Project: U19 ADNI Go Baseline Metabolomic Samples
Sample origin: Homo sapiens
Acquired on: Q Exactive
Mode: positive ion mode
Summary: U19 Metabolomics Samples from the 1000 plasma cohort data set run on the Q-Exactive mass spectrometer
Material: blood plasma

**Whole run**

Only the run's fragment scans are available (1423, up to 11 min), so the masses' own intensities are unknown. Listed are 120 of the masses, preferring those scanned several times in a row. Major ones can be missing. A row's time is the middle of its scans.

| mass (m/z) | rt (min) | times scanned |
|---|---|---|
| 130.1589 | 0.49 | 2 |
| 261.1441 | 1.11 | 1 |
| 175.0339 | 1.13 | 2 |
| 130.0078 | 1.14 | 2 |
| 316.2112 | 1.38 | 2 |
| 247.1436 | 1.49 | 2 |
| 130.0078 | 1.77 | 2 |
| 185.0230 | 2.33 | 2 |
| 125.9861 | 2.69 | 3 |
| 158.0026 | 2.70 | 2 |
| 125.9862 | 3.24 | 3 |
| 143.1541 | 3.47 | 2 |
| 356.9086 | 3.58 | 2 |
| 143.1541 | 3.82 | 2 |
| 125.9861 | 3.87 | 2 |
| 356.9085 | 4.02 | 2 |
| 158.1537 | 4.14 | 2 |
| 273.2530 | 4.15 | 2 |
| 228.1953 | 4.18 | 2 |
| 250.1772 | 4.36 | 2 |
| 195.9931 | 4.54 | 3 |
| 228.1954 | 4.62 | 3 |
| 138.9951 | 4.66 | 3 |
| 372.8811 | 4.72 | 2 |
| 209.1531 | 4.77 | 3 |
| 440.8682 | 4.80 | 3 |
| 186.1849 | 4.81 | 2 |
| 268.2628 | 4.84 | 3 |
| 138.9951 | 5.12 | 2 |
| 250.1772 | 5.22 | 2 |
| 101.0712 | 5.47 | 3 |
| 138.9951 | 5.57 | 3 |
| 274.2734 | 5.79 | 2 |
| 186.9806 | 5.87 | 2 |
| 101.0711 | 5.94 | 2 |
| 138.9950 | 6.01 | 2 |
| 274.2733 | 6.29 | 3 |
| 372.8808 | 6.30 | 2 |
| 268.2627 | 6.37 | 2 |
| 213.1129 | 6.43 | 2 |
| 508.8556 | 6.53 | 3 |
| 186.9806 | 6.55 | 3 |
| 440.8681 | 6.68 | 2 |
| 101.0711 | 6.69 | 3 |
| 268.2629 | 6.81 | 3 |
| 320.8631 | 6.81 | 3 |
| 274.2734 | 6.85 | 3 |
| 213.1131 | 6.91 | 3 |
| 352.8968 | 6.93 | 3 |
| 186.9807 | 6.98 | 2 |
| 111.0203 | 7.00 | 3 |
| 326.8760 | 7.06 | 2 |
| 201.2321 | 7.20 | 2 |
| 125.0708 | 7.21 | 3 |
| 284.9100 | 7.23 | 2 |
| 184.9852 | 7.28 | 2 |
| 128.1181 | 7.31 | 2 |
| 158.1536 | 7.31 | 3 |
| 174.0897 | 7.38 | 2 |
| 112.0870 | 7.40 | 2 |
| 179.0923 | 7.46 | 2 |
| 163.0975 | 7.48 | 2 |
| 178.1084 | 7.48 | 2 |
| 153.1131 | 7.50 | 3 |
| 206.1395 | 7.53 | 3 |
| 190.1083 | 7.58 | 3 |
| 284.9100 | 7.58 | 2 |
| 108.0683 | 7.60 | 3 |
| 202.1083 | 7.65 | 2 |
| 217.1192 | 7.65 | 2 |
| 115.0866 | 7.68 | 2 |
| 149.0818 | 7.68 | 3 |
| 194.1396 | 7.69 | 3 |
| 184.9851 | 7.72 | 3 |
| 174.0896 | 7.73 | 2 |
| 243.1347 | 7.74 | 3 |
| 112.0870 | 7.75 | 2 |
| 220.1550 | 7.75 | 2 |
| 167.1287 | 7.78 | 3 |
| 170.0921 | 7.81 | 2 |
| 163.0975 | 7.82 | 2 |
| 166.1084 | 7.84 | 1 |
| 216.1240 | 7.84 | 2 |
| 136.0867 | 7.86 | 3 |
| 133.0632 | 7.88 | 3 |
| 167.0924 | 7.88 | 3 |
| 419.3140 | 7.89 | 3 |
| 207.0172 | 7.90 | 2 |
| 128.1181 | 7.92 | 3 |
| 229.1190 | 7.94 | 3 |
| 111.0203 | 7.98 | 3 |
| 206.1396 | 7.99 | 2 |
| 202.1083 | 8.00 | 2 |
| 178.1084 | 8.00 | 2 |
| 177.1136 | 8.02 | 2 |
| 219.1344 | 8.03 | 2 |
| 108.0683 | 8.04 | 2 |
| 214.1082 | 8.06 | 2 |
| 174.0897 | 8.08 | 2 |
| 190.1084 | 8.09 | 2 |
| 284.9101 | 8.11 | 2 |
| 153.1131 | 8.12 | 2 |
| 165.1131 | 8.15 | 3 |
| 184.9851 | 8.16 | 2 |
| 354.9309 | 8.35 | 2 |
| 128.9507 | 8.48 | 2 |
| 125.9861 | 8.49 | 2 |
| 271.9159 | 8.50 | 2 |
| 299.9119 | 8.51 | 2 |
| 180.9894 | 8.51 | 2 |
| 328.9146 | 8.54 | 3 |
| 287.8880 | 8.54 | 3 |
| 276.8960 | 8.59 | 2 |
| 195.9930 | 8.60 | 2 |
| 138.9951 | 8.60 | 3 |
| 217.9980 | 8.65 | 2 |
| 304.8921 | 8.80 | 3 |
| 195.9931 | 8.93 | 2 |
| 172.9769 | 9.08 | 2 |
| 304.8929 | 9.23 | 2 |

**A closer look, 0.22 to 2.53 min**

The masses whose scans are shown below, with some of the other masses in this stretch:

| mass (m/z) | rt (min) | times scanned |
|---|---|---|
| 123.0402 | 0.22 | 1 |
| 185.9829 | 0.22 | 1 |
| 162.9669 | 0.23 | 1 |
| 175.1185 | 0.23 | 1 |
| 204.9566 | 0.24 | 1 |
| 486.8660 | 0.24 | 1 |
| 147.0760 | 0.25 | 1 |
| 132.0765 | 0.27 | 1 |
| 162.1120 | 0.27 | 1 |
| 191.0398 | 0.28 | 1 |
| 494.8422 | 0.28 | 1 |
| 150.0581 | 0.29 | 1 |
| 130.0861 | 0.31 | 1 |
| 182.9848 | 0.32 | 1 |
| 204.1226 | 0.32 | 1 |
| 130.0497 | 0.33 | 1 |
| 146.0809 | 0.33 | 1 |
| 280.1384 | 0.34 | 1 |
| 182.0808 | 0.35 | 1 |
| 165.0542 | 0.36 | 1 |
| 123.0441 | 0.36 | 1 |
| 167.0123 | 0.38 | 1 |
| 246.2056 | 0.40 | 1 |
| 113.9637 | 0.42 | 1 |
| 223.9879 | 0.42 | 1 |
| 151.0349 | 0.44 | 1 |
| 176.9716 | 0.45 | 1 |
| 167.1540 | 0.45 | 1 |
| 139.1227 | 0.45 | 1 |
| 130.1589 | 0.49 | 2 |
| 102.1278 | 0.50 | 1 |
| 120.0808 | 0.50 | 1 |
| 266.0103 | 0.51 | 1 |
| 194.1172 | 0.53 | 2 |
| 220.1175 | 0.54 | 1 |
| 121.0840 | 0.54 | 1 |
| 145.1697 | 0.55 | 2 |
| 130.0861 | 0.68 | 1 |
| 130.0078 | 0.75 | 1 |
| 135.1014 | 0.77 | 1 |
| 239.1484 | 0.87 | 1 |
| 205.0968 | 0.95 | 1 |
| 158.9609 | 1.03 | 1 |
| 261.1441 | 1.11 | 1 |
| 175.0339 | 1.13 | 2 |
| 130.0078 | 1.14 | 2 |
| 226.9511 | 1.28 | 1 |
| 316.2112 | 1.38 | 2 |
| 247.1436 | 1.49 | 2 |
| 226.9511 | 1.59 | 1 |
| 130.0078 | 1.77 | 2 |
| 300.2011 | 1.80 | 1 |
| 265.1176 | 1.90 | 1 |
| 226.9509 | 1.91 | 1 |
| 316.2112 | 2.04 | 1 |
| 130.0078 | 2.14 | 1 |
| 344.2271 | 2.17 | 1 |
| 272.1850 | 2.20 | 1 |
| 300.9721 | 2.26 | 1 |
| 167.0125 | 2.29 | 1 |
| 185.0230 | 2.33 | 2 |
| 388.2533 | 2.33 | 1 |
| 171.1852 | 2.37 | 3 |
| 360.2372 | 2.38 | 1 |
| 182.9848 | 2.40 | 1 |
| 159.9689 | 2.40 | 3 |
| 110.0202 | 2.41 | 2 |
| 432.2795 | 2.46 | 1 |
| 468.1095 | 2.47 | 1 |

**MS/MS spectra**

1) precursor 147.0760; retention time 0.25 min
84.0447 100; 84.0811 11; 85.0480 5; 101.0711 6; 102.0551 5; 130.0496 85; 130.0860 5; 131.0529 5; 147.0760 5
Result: Putatively Glutamine (C5H10N2O3, [M+H]+): N=C(O)CCC(N)C(=O)O.
Assigned peaks:
- 147.0760: C5H11N2O3+ precursor
- 130.0496: C5H8NO3+ (NH3 lost)
- 102.0551: C4H8NO2+ (CH3NO lost)
- 101.0711: C4H9N2O+ (CH2O2 lost)
- 84.0447: C4H6NO+ (CH5NO2 lost)

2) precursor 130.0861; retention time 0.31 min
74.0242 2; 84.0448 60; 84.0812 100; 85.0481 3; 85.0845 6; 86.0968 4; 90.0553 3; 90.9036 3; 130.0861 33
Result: Tentatively Pipecolic acid, O=C(O)C1CCCCN1 (C6H11NO2, [M+H]+). Estimated probability 0.69. Class: Carboxylic acids and derivatives.
Structure candidates for C6H11NO2 [M+H]+, most likely first:
- Pipecolic acid, O=C(O)C1CCCCN1 0.69
- not listed 0.31
Assigned peaks:
- 130.0861: C6H12NO2+ precursor
- 84.0812: C5H10N+ (CH2O2 lost)
- 84.0448: C4H6NO+ (C2H6O lost)

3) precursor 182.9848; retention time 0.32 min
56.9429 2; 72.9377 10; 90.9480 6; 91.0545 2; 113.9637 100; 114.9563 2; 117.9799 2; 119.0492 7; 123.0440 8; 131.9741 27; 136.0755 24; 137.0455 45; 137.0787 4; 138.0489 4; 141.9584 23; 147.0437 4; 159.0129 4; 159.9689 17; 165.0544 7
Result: Reads as iron adduct ion (FeC5H7N2O2+). Estimated probability 0.77.

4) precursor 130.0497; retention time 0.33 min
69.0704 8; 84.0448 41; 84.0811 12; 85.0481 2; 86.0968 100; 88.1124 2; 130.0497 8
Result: Appears at about the same time as scan 1, and together they fit one molecule, C5H10N2O3, as [M+H]+ there and [M+H-NH3]+ here. So this ion is probably C5H8NO3+.

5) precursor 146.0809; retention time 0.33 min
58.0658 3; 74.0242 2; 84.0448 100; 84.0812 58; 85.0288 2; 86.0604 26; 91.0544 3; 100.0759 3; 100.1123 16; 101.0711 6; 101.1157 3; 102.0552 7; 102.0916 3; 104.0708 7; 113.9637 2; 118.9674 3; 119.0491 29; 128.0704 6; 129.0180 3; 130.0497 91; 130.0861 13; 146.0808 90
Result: [M+H]+ of C6H11NO3, probably 4-acetamidobutanoate, CC(=O)NCCCC(=O)O. Estimated probability 0.79. Class: Carboxylic acids and derivatives.
Structure candidates for C6H11NO3 [M+H]+, most likely first:
- 4-acetamidobutanoate, CC(=O)NCCCC(=O)O 0.79
- not listed 0.21
Assigned peaks:
- 146.0808: C6H12NO3+ precursor
- 130.0497: C5H8NO3+ (CH4 lost)
- 128.0704: C6H10NO2+ (H2O lost)
- 104.0708: C4H10NO2+ (C2H2O lost)
- 102.0552: C4H8NO2+ (C2H4O lost)
- 86.0604: C4H8NO+ (piece *CCNC(C)=O)
- 84.0812: C5H10N+ (CH2O3 lost)
- 84.0448: C4H6NO+ (C2H6O2 lost)

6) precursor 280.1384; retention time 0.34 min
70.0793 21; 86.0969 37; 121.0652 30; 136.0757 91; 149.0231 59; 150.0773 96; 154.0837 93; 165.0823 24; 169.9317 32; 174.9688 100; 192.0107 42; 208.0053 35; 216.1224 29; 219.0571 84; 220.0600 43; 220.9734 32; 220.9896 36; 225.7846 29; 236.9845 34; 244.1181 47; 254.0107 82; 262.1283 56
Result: Composition C11H22NO7+; not identified further. This scan alone may not settle the call.

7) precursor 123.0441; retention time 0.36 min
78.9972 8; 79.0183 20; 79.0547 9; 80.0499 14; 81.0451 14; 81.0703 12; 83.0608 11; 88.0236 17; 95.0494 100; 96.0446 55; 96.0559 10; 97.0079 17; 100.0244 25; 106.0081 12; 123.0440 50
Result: Best ion formula, uncertain: C7H7O2+.

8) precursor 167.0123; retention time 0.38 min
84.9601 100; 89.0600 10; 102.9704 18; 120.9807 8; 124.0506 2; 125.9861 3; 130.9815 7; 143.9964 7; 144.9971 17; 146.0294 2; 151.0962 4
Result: Reads as inorganic or metal-containing ion. Estimated probability 0.80.

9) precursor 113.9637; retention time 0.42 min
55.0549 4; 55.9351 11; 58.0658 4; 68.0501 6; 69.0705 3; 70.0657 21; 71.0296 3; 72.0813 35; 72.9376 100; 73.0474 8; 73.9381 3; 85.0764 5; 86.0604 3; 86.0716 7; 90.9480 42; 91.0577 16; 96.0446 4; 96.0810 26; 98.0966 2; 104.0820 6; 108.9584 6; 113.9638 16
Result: Reads as iron adduct ion (FeC2H4NO+). This scan alone may not settle the call. Estimated probability 0.95.

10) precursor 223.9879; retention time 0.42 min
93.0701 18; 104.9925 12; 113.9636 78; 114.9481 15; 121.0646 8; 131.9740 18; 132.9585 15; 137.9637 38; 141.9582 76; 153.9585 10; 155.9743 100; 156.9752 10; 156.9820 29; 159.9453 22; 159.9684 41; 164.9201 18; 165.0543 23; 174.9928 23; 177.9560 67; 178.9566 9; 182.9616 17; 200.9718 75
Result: Reads as inorganic or metal-containing ion. Estimated probability 0.80.

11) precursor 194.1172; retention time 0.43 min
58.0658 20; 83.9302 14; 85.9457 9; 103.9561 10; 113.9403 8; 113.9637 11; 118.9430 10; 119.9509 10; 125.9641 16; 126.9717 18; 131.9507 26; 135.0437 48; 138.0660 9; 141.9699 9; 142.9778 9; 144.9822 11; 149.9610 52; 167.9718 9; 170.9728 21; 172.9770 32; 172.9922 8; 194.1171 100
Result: Composition C11H16NO2+; not identified further. This scan alone may not settle the call. Some main peaks are unassigned, so the spectrum may be mixed.

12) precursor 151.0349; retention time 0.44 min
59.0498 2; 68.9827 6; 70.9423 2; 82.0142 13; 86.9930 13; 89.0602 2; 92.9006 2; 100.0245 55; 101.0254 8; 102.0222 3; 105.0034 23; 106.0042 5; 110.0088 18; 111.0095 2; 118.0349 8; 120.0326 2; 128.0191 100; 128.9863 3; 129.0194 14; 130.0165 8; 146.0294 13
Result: Reads as magnesium adduct ion (MgC5H7N2O2+). Estimated probability 0.79.

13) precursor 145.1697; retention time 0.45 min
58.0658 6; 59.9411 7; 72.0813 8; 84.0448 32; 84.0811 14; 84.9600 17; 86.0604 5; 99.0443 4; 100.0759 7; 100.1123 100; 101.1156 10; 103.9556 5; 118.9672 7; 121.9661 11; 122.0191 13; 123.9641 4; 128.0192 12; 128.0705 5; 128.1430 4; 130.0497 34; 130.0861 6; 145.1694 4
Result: Likely formula C8H20N2 ([M+H]+, ion C8H21N2+). Some main peaks are unassigned, so the spectrum may be mixed.

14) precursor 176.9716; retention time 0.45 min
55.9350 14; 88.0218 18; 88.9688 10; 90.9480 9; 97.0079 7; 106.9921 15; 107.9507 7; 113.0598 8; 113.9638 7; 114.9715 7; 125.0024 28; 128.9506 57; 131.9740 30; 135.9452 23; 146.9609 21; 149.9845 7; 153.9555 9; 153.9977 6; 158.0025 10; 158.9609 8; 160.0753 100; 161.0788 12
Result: Reads as iron adduct ion (FeC3H7NO4+). Estimated probability 0.90.

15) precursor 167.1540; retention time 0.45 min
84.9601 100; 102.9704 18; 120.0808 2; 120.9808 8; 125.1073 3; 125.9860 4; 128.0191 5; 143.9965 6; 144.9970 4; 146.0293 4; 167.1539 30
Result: Best ion formula, uncertain: C10H19N2+. This spectrum alone may not be enough to confirm it. Some main peaks are unassigned, so the spectrum may be mixed.

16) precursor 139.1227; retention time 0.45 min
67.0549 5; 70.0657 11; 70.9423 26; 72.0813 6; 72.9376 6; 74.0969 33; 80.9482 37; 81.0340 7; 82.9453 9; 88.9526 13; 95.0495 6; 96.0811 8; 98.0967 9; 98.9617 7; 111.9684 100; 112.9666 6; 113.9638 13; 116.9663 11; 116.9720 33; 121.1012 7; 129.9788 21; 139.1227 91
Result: Best ion formula, uncertain: C8H15N2+. Another ion of the same compound would help confirm this. Some main peaks are unassigned, so the spectrum may be mixed.

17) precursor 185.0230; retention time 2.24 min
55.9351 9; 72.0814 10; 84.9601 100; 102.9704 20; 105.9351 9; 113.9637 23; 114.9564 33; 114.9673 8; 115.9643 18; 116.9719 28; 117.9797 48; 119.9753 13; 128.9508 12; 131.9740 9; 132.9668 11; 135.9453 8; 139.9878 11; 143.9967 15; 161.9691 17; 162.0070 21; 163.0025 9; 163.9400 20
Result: Reads as inorganic or metal-containing ion. Estimated probability 0.80.

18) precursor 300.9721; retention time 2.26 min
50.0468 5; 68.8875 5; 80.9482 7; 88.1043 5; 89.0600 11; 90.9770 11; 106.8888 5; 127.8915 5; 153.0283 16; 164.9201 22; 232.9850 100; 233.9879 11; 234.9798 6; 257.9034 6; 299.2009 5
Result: Reads as inorganic or metal-containing ion. Estimated probability 0.80.

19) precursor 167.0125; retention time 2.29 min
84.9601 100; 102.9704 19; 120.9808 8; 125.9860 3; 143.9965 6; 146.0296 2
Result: Reads as inorganic or metal-containing ion. Estimated probability 0.80.

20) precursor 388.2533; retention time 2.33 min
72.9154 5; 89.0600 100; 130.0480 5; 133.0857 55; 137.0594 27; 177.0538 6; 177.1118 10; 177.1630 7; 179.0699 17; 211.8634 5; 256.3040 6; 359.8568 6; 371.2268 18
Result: [M+NH4]+ of C16H34O9, probably Octaethylene glycol, OCCOCCOCCOCCOCCOCCOCCOCCO. Estimated probability 0.88.
Structure candidates for C16H34O9 [M+NH4]+, most likely first:
- Octaethylene glycol, OCCOCCOCCOCCOCCOCCOCCOCCO 0.88
- not listed 0.12
Assigned peaks:
- 371.2268: C16H35O9+ (NH3 lost)
- 179.0699: C10H11O3+
- 177.1630: C13H21+
- 177.1118: C8H17O4+ (piece *CCOCCOCCOCCO)
- 177.0538: C10H9O3+
- 137.0594: C8H9O2+
- 133.0857: C6H13O3+ (piece *CCOCCOCCO)
- 89.0600: C4H9O2+ (piece *CCOCCO)

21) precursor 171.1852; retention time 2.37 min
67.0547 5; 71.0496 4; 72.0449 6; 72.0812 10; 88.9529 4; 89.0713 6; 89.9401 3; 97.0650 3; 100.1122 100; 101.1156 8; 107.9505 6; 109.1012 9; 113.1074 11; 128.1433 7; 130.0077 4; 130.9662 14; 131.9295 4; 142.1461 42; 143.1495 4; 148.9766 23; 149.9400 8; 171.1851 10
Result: Likely formula C10H22N2 ([M+H]+, ion C10H23N2+). Estimated probability 0.88.
Structure candidates for C10H22N2 [M+H]+, most likely first:
- N,N,N',N'-tetraethylethene-1,2-diamine, CCN(C=CN(CC)CC)CC 0.17
- not listed 0.83
Assigned peaks:
- 171.1851: C10H23N2+ precursor
- 128.1433: C8H18N+ (C2H5N lost)
- 113.1074: C6H13N2+ (C4H10 lost)
- 100.1122: C6H14N+ (C4H9N lost)
- 72.0812: C4H10N+ (C6H13N lost)
- 67.0547: C5H7+

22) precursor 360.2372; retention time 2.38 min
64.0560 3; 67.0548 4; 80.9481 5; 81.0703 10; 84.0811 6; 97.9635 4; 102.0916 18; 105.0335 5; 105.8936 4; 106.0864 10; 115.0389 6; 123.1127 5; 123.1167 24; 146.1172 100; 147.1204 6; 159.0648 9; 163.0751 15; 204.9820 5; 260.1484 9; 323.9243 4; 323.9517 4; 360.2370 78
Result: Best ion formula, uncertain: C18H34NO6+. Estimated probability 0.59.
Assigned peaks:
- 360.2370: C18H34NO6+ precursor
- 260.1484: C12H22NO5+
- 163.0751: C10H11O2+
- 159.0648: C7H11O4+
- 146.1172: C7H16NO2+
- 123.1167: C9H15+
- 115.0389: C5H7O3+
- 106.0864: C4H12NO2+
- 105.0335: C7H5O+
- 102.0916: C5H12NO+
- 84.0811: C5H10N+
- 81.0703: C6H9+

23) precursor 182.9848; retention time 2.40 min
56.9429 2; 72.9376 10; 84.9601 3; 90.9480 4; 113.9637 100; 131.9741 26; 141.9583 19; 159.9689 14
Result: Reads as inorganic or metal-containing ion. Estimated probability 0.80.

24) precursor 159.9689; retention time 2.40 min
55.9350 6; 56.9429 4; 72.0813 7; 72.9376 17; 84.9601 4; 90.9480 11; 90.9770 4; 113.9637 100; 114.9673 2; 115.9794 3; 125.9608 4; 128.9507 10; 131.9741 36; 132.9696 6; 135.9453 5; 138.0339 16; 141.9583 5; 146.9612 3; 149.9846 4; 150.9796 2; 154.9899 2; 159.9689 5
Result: Reads as inorganic or metal-containing ion. Estimated probability 0.80.

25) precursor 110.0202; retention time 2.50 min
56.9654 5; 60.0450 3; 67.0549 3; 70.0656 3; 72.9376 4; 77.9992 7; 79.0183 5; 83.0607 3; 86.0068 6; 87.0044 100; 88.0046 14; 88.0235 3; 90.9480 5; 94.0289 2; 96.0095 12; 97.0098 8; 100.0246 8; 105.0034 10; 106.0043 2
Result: Reads as inorganic or metal-containing ion. Estimated probability 0.91.

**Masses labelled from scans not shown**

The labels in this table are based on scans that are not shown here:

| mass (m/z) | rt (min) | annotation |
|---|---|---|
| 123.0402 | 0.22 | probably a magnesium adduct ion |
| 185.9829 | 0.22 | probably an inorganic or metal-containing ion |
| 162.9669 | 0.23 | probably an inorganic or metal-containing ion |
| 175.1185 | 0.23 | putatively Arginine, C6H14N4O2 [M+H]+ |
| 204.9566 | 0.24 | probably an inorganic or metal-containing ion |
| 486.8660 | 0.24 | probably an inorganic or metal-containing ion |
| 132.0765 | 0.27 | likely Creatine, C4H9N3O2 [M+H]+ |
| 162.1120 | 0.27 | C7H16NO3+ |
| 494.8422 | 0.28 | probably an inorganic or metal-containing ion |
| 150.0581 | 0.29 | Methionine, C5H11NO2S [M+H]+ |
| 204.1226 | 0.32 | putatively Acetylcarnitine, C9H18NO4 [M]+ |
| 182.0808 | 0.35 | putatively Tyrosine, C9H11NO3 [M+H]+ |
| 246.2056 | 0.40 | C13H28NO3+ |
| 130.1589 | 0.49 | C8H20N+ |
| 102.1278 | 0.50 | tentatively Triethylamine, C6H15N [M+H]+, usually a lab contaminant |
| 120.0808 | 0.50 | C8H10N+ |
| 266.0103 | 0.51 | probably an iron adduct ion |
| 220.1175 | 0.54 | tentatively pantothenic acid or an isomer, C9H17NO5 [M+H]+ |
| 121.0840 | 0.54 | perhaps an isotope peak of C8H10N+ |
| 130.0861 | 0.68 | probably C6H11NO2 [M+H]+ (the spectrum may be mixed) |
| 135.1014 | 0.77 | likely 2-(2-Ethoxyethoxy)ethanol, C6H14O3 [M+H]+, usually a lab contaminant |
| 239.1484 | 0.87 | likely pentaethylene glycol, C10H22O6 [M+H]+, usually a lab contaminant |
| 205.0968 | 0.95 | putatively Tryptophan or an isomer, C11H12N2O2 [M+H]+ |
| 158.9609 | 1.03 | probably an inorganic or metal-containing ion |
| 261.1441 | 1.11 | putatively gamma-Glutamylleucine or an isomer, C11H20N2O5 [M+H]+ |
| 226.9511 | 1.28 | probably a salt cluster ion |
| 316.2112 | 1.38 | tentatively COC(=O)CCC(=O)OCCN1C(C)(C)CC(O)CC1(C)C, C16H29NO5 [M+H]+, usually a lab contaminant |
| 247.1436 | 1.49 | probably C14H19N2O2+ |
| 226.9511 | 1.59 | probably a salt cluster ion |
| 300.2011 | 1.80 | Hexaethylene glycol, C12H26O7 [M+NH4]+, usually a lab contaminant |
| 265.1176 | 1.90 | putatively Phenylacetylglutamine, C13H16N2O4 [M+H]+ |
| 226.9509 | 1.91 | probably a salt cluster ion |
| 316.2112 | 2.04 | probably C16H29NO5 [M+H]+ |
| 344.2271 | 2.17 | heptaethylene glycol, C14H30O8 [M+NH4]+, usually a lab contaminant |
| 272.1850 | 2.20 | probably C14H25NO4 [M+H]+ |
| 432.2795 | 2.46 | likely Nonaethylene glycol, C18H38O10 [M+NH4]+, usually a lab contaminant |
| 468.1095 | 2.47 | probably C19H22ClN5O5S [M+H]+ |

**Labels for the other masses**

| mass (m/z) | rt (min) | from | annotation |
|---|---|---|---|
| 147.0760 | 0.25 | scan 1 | putatively Glutamine, C5H10N2O3 [M+H]+ |
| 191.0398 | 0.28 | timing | probably [M+2Na-H]+ of the molecule that gives 147.0760 (putatively Glutamine) |
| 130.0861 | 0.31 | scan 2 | tentatively Pipecolic acid, C6H11NO2 [M+H]+ |
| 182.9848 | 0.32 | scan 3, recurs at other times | probably an iron adduct ion (perhaps background, or a peak's tail) |
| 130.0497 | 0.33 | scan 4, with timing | probably [M+H-NH3]+ of the molecule that gives 147.0760 (putatively Glutamine) |
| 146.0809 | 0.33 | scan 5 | likely 4-acetamidobutanoate, C6H11NO3 [M+H]+ |
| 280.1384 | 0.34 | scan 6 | probably C11H22NO7+ |
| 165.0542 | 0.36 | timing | probably [M+H-NH3]+ of the molecule that gives 182.0808 (putatively Tyrosine) |
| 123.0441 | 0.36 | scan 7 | tentatively C7H7O2+ |
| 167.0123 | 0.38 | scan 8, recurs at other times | probably an inorganic or metal-containing ion (perhaps background, or a peak's tail) |
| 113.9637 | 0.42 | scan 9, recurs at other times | probably an iron adduct ion (perhaps background, or a peak's tail) |
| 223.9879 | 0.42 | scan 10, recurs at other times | probably an inorganic or metal-containing ion (perhaps background, or a peak's tail) |
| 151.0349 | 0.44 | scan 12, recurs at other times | probably a magnesium adduct ion (perhaps background, or a peak's tail) |
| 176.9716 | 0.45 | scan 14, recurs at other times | probably an iron adduct ion (perhaps background, or a peak's tail) |
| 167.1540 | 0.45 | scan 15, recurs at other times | tentatively C10H19N2+ (the spectrum may be mixed) (perhaps background, or a peak's tail) |
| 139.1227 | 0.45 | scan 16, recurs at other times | tentatively C8H15N2+ (the spectrum may be mixed) (perhaps background, or a peak's tail) |
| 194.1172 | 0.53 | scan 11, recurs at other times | probably C11H16NO2+ (the spectrum may be mixed) (perhaps background, or a peak's tail) |
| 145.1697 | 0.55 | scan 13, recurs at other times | probably C8H20N2 [M+H]+ (the spectrum may be mixed) (perhaps background, or a peak's tail) |
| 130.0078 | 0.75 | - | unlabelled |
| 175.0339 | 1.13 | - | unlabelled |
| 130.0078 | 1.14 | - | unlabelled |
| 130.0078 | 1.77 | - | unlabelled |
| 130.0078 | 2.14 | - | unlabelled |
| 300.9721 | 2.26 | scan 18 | probably an inorganic or metal-containing ion |
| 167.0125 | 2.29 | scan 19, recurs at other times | probably an inorganic or metal-containing ion (perhaps background, or a peak's tail) |
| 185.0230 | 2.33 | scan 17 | probably an inorganic or metal-containing ion |
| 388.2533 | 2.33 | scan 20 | likely Octaethylene glycol, C16H34O9 [M+NH4]+, usually a lab contaminant |
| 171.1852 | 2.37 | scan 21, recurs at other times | probably C10H22N2 [M+H]+ (perhaps background, or a peak's tail) |
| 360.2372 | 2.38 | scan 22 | tentatively C18H34NO6+ |
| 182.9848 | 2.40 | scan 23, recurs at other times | probably an inorganic or metal-containing ion (perhaps background, or a peak's tail) |
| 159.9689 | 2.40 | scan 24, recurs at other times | probably an inorganic or metal-containing ion (perhaps background, or a peak's tail) |
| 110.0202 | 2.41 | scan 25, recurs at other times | probably an inorganic or metal-containing ion (perhaps background, or a peak's tail) |

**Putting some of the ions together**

- At 0.25 min, 3 masses probably come from one molecule, putatively Glutamine (C5H10N2O3): 147.0760 [M+H]+, 191.0398 [M+2Na-H]+ and 130.0497 [M+H-NH3]+.
- At 0.35 min, 2 masses probably come from one molecule, putatively Tyrosine (C9H11NO3): 182.0808 [M+H]+ and 165.0542 [M+H-NH3]+.